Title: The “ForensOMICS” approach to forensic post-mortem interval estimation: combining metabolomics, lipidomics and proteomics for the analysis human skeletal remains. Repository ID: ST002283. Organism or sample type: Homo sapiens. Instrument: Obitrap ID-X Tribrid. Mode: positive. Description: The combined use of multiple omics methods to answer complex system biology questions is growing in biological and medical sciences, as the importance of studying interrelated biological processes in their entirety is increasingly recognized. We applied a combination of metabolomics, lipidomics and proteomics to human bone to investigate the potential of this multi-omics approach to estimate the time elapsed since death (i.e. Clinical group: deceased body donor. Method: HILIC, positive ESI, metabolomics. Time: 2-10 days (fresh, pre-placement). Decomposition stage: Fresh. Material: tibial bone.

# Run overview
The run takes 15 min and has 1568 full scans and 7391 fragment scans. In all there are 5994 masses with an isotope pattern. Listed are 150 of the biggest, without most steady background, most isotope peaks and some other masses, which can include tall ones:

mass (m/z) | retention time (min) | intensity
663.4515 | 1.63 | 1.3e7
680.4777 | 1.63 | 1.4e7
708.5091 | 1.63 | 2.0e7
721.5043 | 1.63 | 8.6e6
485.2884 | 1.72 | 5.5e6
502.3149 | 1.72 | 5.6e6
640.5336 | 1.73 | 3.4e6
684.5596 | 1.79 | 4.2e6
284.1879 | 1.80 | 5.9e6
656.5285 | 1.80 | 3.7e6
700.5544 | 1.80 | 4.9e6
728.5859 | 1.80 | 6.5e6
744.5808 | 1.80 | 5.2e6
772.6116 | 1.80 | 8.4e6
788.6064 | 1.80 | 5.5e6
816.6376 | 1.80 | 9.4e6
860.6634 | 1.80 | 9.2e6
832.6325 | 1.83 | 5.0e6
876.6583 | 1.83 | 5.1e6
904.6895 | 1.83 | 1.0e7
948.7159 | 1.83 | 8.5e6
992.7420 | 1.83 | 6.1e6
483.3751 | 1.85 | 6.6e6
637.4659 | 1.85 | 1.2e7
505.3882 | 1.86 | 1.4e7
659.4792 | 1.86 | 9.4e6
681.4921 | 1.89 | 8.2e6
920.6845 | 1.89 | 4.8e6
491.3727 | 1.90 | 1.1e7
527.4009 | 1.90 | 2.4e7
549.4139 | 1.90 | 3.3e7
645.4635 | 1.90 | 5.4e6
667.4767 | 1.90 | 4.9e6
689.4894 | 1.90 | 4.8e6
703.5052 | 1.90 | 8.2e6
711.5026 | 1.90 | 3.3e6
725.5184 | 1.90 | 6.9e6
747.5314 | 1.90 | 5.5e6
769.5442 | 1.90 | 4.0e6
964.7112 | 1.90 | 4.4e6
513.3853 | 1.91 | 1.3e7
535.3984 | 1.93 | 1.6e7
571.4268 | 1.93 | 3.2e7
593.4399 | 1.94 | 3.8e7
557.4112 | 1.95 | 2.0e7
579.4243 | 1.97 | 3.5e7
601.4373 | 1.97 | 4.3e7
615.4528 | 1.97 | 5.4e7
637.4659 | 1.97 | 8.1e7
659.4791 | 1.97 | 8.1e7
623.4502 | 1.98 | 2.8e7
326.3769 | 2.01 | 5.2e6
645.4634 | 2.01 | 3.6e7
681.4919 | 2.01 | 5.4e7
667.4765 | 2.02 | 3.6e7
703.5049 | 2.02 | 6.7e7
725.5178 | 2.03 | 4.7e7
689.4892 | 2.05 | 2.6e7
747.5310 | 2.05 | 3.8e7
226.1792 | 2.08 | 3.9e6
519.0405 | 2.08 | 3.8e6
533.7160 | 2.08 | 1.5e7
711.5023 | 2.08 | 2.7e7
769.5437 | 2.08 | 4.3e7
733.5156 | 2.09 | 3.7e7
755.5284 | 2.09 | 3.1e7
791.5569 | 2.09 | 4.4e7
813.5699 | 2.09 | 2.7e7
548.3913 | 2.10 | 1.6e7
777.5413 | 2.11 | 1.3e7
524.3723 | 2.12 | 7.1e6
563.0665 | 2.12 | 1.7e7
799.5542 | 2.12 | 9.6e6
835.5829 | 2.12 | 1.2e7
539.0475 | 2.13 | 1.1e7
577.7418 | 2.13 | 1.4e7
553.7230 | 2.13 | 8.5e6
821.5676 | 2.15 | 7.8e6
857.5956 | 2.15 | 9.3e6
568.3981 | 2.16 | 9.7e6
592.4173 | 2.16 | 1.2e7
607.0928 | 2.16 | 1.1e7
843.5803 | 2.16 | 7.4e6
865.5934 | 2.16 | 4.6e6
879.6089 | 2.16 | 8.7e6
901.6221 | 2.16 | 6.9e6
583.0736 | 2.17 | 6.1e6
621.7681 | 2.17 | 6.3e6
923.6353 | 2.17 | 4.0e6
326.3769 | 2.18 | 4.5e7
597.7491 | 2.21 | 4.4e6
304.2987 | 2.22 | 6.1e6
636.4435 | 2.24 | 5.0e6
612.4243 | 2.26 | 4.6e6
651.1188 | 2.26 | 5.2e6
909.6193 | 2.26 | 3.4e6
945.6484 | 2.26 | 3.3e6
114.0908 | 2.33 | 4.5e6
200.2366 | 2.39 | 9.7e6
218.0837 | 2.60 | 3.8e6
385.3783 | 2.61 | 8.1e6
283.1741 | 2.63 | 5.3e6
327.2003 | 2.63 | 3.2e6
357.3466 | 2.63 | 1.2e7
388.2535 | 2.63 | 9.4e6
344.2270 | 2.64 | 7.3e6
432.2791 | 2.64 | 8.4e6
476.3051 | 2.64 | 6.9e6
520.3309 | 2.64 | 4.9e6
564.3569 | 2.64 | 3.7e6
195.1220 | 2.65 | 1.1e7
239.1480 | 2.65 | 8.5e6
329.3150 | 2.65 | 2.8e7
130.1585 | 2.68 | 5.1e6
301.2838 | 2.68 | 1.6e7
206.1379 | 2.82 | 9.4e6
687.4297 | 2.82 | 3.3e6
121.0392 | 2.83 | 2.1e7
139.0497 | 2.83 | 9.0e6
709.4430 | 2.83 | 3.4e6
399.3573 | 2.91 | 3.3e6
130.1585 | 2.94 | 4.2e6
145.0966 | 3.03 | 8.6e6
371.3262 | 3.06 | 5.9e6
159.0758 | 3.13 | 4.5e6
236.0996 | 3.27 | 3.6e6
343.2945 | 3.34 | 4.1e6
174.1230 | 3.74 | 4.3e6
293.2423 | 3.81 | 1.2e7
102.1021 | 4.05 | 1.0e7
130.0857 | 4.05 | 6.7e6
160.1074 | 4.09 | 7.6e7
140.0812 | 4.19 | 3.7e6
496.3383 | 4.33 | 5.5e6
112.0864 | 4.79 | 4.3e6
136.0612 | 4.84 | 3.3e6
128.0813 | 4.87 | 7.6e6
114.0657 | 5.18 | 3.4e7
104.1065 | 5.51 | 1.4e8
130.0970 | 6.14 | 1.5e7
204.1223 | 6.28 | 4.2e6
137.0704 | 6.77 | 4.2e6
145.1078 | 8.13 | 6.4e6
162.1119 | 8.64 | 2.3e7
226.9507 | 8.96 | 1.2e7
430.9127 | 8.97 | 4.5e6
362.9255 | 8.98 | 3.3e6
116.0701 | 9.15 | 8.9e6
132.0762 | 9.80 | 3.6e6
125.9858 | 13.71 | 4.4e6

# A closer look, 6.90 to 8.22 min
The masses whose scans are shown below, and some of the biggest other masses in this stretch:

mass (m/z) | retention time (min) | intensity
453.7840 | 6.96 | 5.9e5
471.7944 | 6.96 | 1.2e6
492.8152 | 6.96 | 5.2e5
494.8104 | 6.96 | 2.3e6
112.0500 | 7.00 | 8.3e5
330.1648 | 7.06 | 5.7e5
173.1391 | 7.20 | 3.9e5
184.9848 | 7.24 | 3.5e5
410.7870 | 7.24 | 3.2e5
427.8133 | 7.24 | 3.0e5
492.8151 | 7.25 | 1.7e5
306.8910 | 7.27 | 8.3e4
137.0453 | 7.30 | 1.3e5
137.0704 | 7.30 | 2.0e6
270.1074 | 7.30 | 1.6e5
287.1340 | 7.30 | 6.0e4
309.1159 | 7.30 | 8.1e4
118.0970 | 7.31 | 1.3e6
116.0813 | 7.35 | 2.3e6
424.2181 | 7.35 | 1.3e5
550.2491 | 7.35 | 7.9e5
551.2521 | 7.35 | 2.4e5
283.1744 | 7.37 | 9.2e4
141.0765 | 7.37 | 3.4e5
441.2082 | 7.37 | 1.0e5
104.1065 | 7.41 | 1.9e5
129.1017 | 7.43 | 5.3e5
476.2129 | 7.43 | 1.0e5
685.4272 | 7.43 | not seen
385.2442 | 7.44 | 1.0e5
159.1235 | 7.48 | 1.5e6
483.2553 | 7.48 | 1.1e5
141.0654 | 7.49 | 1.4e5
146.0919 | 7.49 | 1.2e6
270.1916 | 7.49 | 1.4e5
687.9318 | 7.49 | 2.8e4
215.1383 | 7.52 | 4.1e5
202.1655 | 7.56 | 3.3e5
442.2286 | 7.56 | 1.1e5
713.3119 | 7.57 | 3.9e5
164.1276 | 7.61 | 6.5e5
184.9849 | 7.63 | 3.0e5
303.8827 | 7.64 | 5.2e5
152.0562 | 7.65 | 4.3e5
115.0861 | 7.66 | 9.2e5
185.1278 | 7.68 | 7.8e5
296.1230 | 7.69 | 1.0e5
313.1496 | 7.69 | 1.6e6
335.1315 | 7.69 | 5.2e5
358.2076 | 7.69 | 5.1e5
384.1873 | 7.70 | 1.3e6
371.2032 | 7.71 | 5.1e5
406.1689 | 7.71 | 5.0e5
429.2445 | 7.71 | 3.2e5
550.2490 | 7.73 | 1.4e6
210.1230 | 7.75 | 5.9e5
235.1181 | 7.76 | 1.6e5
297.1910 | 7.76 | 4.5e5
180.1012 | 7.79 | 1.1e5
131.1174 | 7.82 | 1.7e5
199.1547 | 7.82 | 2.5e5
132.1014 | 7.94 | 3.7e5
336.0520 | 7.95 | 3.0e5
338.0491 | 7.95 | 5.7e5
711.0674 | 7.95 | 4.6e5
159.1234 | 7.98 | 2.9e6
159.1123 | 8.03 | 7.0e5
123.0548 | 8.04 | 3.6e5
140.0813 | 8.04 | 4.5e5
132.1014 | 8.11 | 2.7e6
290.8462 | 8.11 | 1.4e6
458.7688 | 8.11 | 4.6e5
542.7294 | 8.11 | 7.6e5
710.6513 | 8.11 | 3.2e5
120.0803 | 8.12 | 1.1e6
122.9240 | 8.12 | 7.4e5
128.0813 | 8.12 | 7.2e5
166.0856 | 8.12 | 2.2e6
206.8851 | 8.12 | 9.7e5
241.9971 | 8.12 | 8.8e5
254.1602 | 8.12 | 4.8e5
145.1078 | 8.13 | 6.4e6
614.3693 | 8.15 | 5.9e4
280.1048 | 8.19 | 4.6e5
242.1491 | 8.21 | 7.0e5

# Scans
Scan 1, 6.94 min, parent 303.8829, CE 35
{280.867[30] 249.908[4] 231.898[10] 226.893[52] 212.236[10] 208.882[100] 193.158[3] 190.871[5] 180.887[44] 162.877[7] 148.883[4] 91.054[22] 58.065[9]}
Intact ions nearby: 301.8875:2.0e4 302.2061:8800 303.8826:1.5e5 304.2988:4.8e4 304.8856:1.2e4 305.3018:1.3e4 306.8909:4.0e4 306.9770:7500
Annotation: Reads as inorganic or metal-containing ion. Confidence 0.80.

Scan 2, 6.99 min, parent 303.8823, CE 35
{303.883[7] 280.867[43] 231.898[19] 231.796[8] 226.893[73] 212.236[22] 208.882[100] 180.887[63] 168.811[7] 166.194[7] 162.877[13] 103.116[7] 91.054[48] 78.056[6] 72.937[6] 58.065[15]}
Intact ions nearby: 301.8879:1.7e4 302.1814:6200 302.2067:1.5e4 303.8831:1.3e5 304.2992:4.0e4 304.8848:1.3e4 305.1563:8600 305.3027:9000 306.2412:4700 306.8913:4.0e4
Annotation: Reads as inorganic or metal-containing ion. Confidence 0.80.

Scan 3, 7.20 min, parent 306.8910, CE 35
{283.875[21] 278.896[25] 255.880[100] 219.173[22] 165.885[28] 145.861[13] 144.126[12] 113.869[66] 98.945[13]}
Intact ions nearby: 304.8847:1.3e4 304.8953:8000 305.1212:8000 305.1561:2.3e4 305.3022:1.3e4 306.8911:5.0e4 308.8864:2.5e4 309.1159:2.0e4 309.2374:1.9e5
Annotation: Reads as inorganic or metal-containing ion. Confidence 0.80.

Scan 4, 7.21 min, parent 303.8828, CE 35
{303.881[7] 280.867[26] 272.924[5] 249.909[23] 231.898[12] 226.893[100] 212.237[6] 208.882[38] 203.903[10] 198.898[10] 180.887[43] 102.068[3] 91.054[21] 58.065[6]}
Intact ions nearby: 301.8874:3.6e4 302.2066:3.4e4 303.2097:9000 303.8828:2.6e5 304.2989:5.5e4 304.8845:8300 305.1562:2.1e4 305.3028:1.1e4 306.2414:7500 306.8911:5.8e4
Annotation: Reads as inorganic or metal-containing ion. Confidence 0.80.

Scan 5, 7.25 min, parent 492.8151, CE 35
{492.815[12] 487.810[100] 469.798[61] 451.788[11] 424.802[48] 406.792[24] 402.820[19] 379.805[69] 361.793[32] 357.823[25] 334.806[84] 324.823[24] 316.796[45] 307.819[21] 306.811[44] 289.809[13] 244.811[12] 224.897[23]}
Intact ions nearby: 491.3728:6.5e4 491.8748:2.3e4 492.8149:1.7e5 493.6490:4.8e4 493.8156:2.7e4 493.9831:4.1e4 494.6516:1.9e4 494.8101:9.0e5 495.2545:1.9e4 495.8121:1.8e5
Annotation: Reads as inorganic or metal-containing ion. Confidence 0.80.

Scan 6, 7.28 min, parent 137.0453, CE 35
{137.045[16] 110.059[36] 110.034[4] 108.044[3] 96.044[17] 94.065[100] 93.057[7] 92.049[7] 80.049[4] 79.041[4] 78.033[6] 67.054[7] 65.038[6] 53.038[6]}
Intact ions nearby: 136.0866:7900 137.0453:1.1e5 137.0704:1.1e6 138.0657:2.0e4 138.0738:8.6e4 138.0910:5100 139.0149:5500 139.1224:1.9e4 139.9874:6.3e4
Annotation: C5H5N4O+; most likely C5H4N4O as [M+H]+. No structure assigned. The spectrum may be mixed.

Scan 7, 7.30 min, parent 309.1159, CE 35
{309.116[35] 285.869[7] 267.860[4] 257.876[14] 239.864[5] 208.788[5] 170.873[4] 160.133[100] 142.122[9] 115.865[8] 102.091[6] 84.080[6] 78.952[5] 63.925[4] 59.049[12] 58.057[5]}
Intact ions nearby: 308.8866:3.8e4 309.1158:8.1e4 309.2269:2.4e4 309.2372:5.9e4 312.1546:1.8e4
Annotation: Tentative composition C11H18N4NaO5+. Another ion of the same compound would help confirm this. Confidence 0.81. The spectrum may be mixed.

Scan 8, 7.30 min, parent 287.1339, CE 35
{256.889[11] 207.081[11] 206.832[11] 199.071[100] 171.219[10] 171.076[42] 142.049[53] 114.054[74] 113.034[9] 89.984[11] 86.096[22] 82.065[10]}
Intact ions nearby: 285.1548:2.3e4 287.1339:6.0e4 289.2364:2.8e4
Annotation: Fragment formulas: 199.071 C8H11N2O4+, 142.049 C6H8NO3+, 114.054 C5H8NO2+. Tentative composition C11H19N4O5+. Confidence 0.83.

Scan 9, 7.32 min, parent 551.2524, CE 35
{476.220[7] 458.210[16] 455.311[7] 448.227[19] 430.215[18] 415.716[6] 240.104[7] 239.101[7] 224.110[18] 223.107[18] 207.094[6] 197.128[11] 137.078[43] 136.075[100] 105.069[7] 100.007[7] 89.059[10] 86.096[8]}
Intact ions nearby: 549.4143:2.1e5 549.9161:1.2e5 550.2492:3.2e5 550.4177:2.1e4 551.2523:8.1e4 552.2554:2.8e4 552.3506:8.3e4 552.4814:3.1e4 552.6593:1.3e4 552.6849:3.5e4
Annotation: C25H36N5O9+; most likely C25H35N5O9 as [M+H]+. No structure assigned. Confidence 0.85. Class: Polypeptides. The selected precursor is its M+1 isotope peak.

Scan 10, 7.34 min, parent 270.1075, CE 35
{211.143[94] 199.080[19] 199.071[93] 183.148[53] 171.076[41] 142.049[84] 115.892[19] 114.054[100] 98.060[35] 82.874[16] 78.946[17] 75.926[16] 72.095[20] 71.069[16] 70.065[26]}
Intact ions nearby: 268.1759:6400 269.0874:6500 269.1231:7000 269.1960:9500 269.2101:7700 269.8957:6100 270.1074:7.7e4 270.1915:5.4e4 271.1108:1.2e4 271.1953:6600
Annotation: Peaks explained: 199.071 C8H11N2O4+, 142.049 C6H8NO3+, 114.054 C5H8NO2+. Tentative composition C11H16N3O5+. Confidence 0.51.

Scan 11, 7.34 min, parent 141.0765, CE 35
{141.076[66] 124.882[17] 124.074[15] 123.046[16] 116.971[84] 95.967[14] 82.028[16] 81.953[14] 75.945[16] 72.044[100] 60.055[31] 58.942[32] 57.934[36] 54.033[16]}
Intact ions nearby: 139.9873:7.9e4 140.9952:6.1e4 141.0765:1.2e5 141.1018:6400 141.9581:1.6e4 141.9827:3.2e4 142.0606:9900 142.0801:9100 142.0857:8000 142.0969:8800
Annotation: Peaks explained: 82.028 C4H4NO+, 72.044 C3H6NO+. Tentative composition C5H9N4O+.

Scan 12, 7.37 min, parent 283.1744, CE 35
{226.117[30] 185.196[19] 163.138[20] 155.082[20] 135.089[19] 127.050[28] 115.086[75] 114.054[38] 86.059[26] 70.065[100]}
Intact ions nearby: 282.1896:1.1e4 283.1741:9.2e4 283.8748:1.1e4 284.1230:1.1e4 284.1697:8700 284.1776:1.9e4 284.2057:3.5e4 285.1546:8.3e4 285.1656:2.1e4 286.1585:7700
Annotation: Not annotated.

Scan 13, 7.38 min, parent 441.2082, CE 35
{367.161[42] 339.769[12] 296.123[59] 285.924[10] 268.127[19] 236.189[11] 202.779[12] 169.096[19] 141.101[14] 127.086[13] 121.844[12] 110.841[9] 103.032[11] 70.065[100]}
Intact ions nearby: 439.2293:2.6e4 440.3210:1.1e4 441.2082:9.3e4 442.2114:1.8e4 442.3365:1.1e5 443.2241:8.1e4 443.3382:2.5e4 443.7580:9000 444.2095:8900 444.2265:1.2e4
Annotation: Unassigned.

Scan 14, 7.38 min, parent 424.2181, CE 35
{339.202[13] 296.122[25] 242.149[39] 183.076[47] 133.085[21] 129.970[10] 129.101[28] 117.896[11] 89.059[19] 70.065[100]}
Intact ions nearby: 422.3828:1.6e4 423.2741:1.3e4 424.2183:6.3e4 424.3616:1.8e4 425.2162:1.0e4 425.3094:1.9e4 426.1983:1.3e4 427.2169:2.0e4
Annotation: Unassigned.

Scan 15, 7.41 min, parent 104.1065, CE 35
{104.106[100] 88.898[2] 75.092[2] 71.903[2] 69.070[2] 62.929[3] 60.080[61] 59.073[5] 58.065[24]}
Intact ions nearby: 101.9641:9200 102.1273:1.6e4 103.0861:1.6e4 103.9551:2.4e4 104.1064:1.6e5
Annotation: Losses from the precursor: C2H6O to 58.065. Assigned ions: 60.080 C3H10N+, 58.065 C3H8N+. [M]+ of C5H14NO; best candidate, uncertain: Choline, C[N+](C)(C)CCO. Confidence 0.58.
Candidates for C5H14NO [M]+, with the chance of each:
- Choline, C[N+](C)(C)CCO 0.58
- something else 0.42

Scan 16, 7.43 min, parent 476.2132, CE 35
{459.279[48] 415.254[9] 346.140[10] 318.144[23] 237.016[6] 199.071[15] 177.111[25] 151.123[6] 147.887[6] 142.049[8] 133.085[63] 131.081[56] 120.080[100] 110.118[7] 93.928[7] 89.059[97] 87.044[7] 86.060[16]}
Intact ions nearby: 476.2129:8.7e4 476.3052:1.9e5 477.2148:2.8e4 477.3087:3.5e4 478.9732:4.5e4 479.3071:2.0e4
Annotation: Fragments: 133.085 C6H13O3+, 120.080 C8H10N+, 89.059 C4H9O2+. Tentative composition C22H30N5O7+. Confidence 0.70. The spectrum may be mixed.

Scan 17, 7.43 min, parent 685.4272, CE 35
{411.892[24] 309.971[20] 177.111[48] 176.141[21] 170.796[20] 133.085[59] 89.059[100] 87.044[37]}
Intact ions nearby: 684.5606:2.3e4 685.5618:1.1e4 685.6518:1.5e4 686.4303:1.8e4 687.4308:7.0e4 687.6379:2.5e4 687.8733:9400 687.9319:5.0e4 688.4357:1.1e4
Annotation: Unassigned.

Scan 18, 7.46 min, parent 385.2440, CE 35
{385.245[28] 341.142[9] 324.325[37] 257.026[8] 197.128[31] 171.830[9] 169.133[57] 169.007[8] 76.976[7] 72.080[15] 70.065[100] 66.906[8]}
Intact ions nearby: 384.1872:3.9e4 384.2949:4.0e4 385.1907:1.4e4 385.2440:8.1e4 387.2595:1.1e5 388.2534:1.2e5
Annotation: Assigned ions: 197.128 C10H17N2O2+, 169.133 C9H17N2O+, 70.065 C4H8N+. Tentative composition C18H33N4O5+. Confidence 0.66.

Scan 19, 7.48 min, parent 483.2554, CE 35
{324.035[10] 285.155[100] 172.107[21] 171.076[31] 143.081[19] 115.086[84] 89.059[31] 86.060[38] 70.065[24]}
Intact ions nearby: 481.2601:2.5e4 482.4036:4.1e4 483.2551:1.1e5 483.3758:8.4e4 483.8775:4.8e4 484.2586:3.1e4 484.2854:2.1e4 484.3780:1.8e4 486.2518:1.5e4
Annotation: Not annotated. The spectrum may be mixed.

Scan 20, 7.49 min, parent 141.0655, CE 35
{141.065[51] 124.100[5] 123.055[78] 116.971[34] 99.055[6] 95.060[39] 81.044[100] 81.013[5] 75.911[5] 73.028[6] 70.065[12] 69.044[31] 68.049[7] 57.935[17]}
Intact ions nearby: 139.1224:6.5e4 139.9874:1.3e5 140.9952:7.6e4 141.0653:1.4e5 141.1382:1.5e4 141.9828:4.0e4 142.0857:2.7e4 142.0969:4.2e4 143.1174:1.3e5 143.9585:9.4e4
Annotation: Losses from the precursor: H2O to 123.055, CH2O2 to 95.060, C2H4O2 to 81.044. Assigned product ions: 123.055 C6H7N2O+, 95.060 C5H7N2+, 81.044 C4H5N2+, 70.065 C4H8N+, 69.044 C3H5N2+, 68.049 C4H6N+. [M+H]+ of C6H8N2O2; best candidate, uncertain: imidazole propionate, O=C(O)CCc1c[nH]cn1. Confidence 0.50.
Candidates for C6H8N2O2 [M+H]+, with the chance of each:
- imidazole propionate, O=C(O)CCc1c[nH]cn1 0.50
- 2-(1,2-dihydropyrazin-2-yl)acetic acid, O=C(O)CC1C=NC=CN1 0.05
- something else 0.45

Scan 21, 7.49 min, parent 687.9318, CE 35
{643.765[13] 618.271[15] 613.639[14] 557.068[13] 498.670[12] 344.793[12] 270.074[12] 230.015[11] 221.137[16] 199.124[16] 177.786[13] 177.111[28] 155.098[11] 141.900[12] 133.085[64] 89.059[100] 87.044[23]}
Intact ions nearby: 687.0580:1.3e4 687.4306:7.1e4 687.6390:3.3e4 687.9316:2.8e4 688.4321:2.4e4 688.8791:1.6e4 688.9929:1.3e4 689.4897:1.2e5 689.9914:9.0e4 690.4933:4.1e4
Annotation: No confident match or formula. The spectrum may be mixed.

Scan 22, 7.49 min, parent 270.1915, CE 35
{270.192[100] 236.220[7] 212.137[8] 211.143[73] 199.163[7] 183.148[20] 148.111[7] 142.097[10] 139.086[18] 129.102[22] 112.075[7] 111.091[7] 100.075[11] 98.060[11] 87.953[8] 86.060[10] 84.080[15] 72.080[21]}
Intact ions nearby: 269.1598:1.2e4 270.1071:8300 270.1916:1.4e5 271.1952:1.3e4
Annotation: Assigned ions: 211.143 C11H19N2O2+, 183.148 C10H19N2O+, 139.086 C7H11N2O+, 129.102 C6H13N2O+, 84.080 C5H10N+, 72.080 C4H10N+. C12H24N5O2+; most likely C12H23N5O2 as [M+H]+. No structure assigned. Confidence 0.78.

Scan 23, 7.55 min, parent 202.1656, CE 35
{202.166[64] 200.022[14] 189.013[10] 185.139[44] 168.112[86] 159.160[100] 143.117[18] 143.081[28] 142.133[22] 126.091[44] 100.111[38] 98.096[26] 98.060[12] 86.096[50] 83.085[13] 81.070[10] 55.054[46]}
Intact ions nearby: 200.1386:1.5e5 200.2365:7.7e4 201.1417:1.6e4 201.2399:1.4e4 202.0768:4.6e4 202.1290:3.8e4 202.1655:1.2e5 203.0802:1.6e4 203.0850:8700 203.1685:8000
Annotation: Losses from the precursor: NH3 to 185.139, HNCO to 159.160. Fragment formulas: 159.160 C7H19N4+, 86.096 C5H12N+. C8H20N5O+; most likely C8H19N5O as [M+H]+. No structure assigned. Confidence 0.87.
Candidates for C8H19N5O [M+H]+, with the chance of each:
- NC(=O)NCCCCCCN=C(N)N (in silico) 0.17
- something else 0.83

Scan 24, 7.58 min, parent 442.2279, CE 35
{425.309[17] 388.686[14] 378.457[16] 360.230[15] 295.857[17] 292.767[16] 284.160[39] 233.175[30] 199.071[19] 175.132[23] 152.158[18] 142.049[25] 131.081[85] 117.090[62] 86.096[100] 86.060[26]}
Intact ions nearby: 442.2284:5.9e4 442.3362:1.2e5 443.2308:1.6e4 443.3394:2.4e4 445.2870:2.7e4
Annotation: Unassigned. The spectrum may be mixed.

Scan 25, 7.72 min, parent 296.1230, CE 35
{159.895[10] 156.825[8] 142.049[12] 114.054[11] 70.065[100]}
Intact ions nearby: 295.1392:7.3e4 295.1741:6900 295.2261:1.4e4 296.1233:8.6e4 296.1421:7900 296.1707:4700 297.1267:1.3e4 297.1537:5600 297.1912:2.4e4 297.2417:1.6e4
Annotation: Assigned ions: 142.049 C6H8NO3+, 114.054 C5H8NO2+, 70.065 C4H8N+. The ion is C13H18N3O5+. Confidence 0.94.

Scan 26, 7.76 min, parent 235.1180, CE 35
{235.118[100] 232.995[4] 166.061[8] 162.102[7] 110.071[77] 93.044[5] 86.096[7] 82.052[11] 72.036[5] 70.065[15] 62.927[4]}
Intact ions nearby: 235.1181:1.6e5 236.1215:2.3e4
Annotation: Assigned ions: 110.071 C5H8N3+, 70.065 C4H8N+. [M+H]+ of C11H14N4O2. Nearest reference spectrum Cyclo(his-pro), O=C1NC(Cc2cnc[nH]2)C(=O)N2CCCC12; the fit is partial, so an isomer is as likely.

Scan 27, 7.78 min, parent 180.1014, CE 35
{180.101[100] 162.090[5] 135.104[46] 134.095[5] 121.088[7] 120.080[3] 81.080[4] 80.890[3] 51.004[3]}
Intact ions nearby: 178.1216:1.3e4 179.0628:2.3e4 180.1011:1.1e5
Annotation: Fragment formulas: 162.090 C10H12NO+, 134.095 C9H12N+. C10H14NO2+; most likely C10H13NO2 as [M+H]+. No structure assigned. Confidence 0.80.
Candidates for C10H13NO2 [M+H]+, with the chance of each:
- N-Methylphenylalanine, CNC(Cc1ccccc1)C(=O)O 0.20
- something else 0.80

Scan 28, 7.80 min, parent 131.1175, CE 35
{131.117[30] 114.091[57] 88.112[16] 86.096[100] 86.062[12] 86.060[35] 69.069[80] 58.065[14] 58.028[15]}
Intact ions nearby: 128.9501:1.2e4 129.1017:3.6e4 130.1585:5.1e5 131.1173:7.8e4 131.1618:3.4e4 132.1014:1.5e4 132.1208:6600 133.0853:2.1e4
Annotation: Assigned ions: 114.091 C6H12NO+, 88.112 C5H14N+, 86.096 C5H12N+, 86.060 C4H8NO+, 69.069 C5H9+, 58.028 C2H4NO+. C6H15N2O+; most likely C6H14N2O as [M+H]+. No structure assigned. Confidence 0.90. Class: Carboxylic acids and derivatives.
Candidates for C6H14N2O [M+H]+, with the chance of each:
- N-(5-aminopentyl)formamide, NCCCCCNC=O 0.34
- something else 0.66

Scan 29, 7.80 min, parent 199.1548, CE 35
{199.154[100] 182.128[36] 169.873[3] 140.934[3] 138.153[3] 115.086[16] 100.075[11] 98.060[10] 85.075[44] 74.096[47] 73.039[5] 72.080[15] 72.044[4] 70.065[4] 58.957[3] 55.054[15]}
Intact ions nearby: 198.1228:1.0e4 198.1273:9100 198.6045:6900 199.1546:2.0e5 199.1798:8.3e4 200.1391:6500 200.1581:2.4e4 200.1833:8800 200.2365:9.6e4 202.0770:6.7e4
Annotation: Fragment formulas: 182.128 C9H16N3O+, 115.086 C5H11N2O+, 85.075 C4H9N2+, 74.096 C4H12N+, 72.080 C4H10N+, 55.054 C4H7+. C9H19N4O+; most likely C9H18N4O as [M+H]+. No structure assigned. Confidence 0.75.

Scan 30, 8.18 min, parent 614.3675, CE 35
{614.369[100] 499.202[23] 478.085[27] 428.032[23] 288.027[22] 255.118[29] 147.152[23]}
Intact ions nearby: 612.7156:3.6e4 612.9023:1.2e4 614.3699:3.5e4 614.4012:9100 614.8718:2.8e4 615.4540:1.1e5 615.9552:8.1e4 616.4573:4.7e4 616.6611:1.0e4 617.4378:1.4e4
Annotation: Tentative composition C36H48N5O4+. The spectrum may be mixed.

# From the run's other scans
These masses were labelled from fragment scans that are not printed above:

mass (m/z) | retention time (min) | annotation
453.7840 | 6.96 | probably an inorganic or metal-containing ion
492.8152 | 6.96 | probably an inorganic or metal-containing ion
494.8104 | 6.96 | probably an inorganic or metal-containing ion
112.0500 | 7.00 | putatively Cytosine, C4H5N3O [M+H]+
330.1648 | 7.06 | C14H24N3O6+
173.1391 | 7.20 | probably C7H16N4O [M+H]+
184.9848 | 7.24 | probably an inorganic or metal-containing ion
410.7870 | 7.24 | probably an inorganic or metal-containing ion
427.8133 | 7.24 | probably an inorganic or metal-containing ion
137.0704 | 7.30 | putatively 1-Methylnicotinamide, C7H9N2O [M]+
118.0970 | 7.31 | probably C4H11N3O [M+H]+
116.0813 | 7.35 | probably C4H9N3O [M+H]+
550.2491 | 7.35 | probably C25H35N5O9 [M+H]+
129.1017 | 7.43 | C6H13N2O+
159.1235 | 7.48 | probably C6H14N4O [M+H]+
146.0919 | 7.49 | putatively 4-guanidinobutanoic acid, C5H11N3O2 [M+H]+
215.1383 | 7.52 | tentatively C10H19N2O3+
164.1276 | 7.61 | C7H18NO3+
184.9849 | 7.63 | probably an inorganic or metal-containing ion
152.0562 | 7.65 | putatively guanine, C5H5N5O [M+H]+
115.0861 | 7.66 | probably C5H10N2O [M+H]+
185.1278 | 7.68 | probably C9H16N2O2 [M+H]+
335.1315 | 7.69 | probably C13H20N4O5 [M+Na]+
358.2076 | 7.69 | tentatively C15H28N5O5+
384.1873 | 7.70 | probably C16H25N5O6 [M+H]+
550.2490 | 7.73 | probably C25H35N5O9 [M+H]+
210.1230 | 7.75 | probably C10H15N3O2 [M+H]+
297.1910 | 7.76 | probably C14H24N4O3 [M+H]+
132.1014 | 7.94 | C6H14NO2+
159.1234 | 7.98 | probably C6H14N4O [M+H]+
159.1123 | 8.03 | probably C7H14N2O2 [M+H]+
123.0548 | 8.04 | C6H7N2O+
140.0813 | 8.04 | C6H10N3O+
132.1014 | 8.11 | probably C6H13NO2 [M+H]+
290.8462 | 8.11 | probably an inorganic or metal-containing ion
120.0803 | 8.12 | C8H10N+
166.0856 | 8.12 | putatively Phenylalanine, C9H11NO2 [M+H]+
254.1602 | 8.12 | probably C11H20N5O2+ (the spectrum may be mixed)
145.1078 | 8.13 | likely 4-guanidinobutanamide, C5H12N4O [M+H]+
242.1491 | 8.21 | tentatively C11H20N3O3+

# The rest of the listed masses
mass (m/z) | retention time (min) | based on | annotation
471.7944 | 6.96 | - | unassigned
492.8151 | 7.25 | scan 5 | probably an inorganic or metal-containing ion
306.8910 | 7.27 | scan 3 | probably an inorganic or metal-containing ion
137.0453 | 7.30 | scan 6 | probably C5H4N4O [M+H]+ (the spectrum may be mixed)
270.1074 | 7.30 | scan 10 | tentatively C11H16N3O5+
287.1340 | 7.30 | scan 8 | tentatively C11H19N4O5+
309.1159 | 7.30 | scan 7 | tentatively C11H18N4NaO5+ (the spectrum may be mixed)
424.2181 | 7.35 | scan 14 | unassigned
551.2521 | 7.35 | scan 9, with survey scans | probably an isotope peak of 550.2491
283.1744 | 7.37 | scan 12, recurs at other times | unassigned (perhaps background, or a peak's tail)
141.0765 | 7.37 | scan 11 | tentatively C5H9N4O+
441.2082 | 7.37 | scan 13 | unassigned
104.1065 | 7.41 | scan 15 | tentatively Choline, C5H14NO [M]+
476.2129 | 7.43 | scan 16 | tentatively C22H30N5O7+ (the spectrum may be mixed)
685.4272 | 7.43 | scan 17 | unassigned
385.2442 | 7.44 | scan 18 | tentatively C18H33N4O5+
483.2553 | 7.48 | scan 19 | unassigned
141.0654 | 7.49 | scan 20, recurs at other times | tentatively imidazole propionate, C6H8N2O2 [M+H]+ (perhaps background, or a peak's tail)
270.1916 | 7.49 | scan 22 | probably C12H23N5O2 [M+H]+
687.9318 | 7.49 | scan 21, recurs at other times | unassigned (perhaps background, or a peak's tail)
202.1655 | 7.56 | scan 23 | probably C8H19N5O [M+H]+
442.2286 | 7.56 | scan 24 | unassigned
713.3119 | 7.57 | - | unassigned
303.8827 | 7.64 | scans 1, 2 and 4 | probably an inorganic or metal-containing ion
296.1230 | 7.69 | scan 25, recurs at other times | C13H18N3O5+ (perhaps background, or a peak's tail)
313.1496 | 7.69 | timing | probably [M+H]+ of the molecule that gives 335.1315 (C13H20N4O5)
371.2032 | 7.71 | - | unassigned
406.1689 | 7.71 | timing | probably [M+Na]+ of the molecule that gives 384.1873 (C16H25N5O6)
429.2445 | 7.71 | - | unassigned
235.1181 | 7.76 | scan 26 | tentatively Cyclo(his-pro) or an isomer, C11H14N4O2 [M+H]+
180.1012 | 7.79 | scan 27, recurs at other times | probably C10H13NO2 [M+H]+ (perhaps background, or a peak's tail)
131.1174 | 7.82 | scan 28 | probably C6H14N2O [M+H]+
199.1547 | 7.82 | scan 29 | probably C9H18N4O [M+H]+
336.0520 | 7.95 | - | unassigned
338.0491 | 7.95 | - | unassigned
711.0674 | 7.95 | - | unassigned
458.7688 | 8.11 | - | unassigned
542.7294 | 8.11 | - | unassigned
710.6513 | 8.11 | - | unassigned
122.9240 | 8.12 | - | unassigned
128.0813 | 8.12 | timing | probably [M+H-NH3]+ of the molecule that gives 145.1078 (likely 4-guanidinobutanamide)
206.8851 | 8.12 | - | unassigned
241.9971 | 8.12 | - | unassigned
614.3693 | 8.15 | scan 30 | tentatively C36H48N5O4+ (the spectrum may be mixed)
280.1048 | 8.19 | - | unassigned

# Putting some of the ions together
- At 7.69 min, 2 masses probably come from one molecule, C13H20N4O5: 335.1315 [M+Na]+ and 313.1496 [M+H]+.
- At 7.70 min, 2 masses probably come from one molecule, C16H25N5O6: 384.1873 [M+H]+ and 406.1689 [M+Na]+.
- At 8.13 min, 2 masses probably come from one molecule, likely 4-guanidinobutanamide (C5H12N4O): 145.1078 [M+H]+ and 128.0813 [M+H-NH3]+.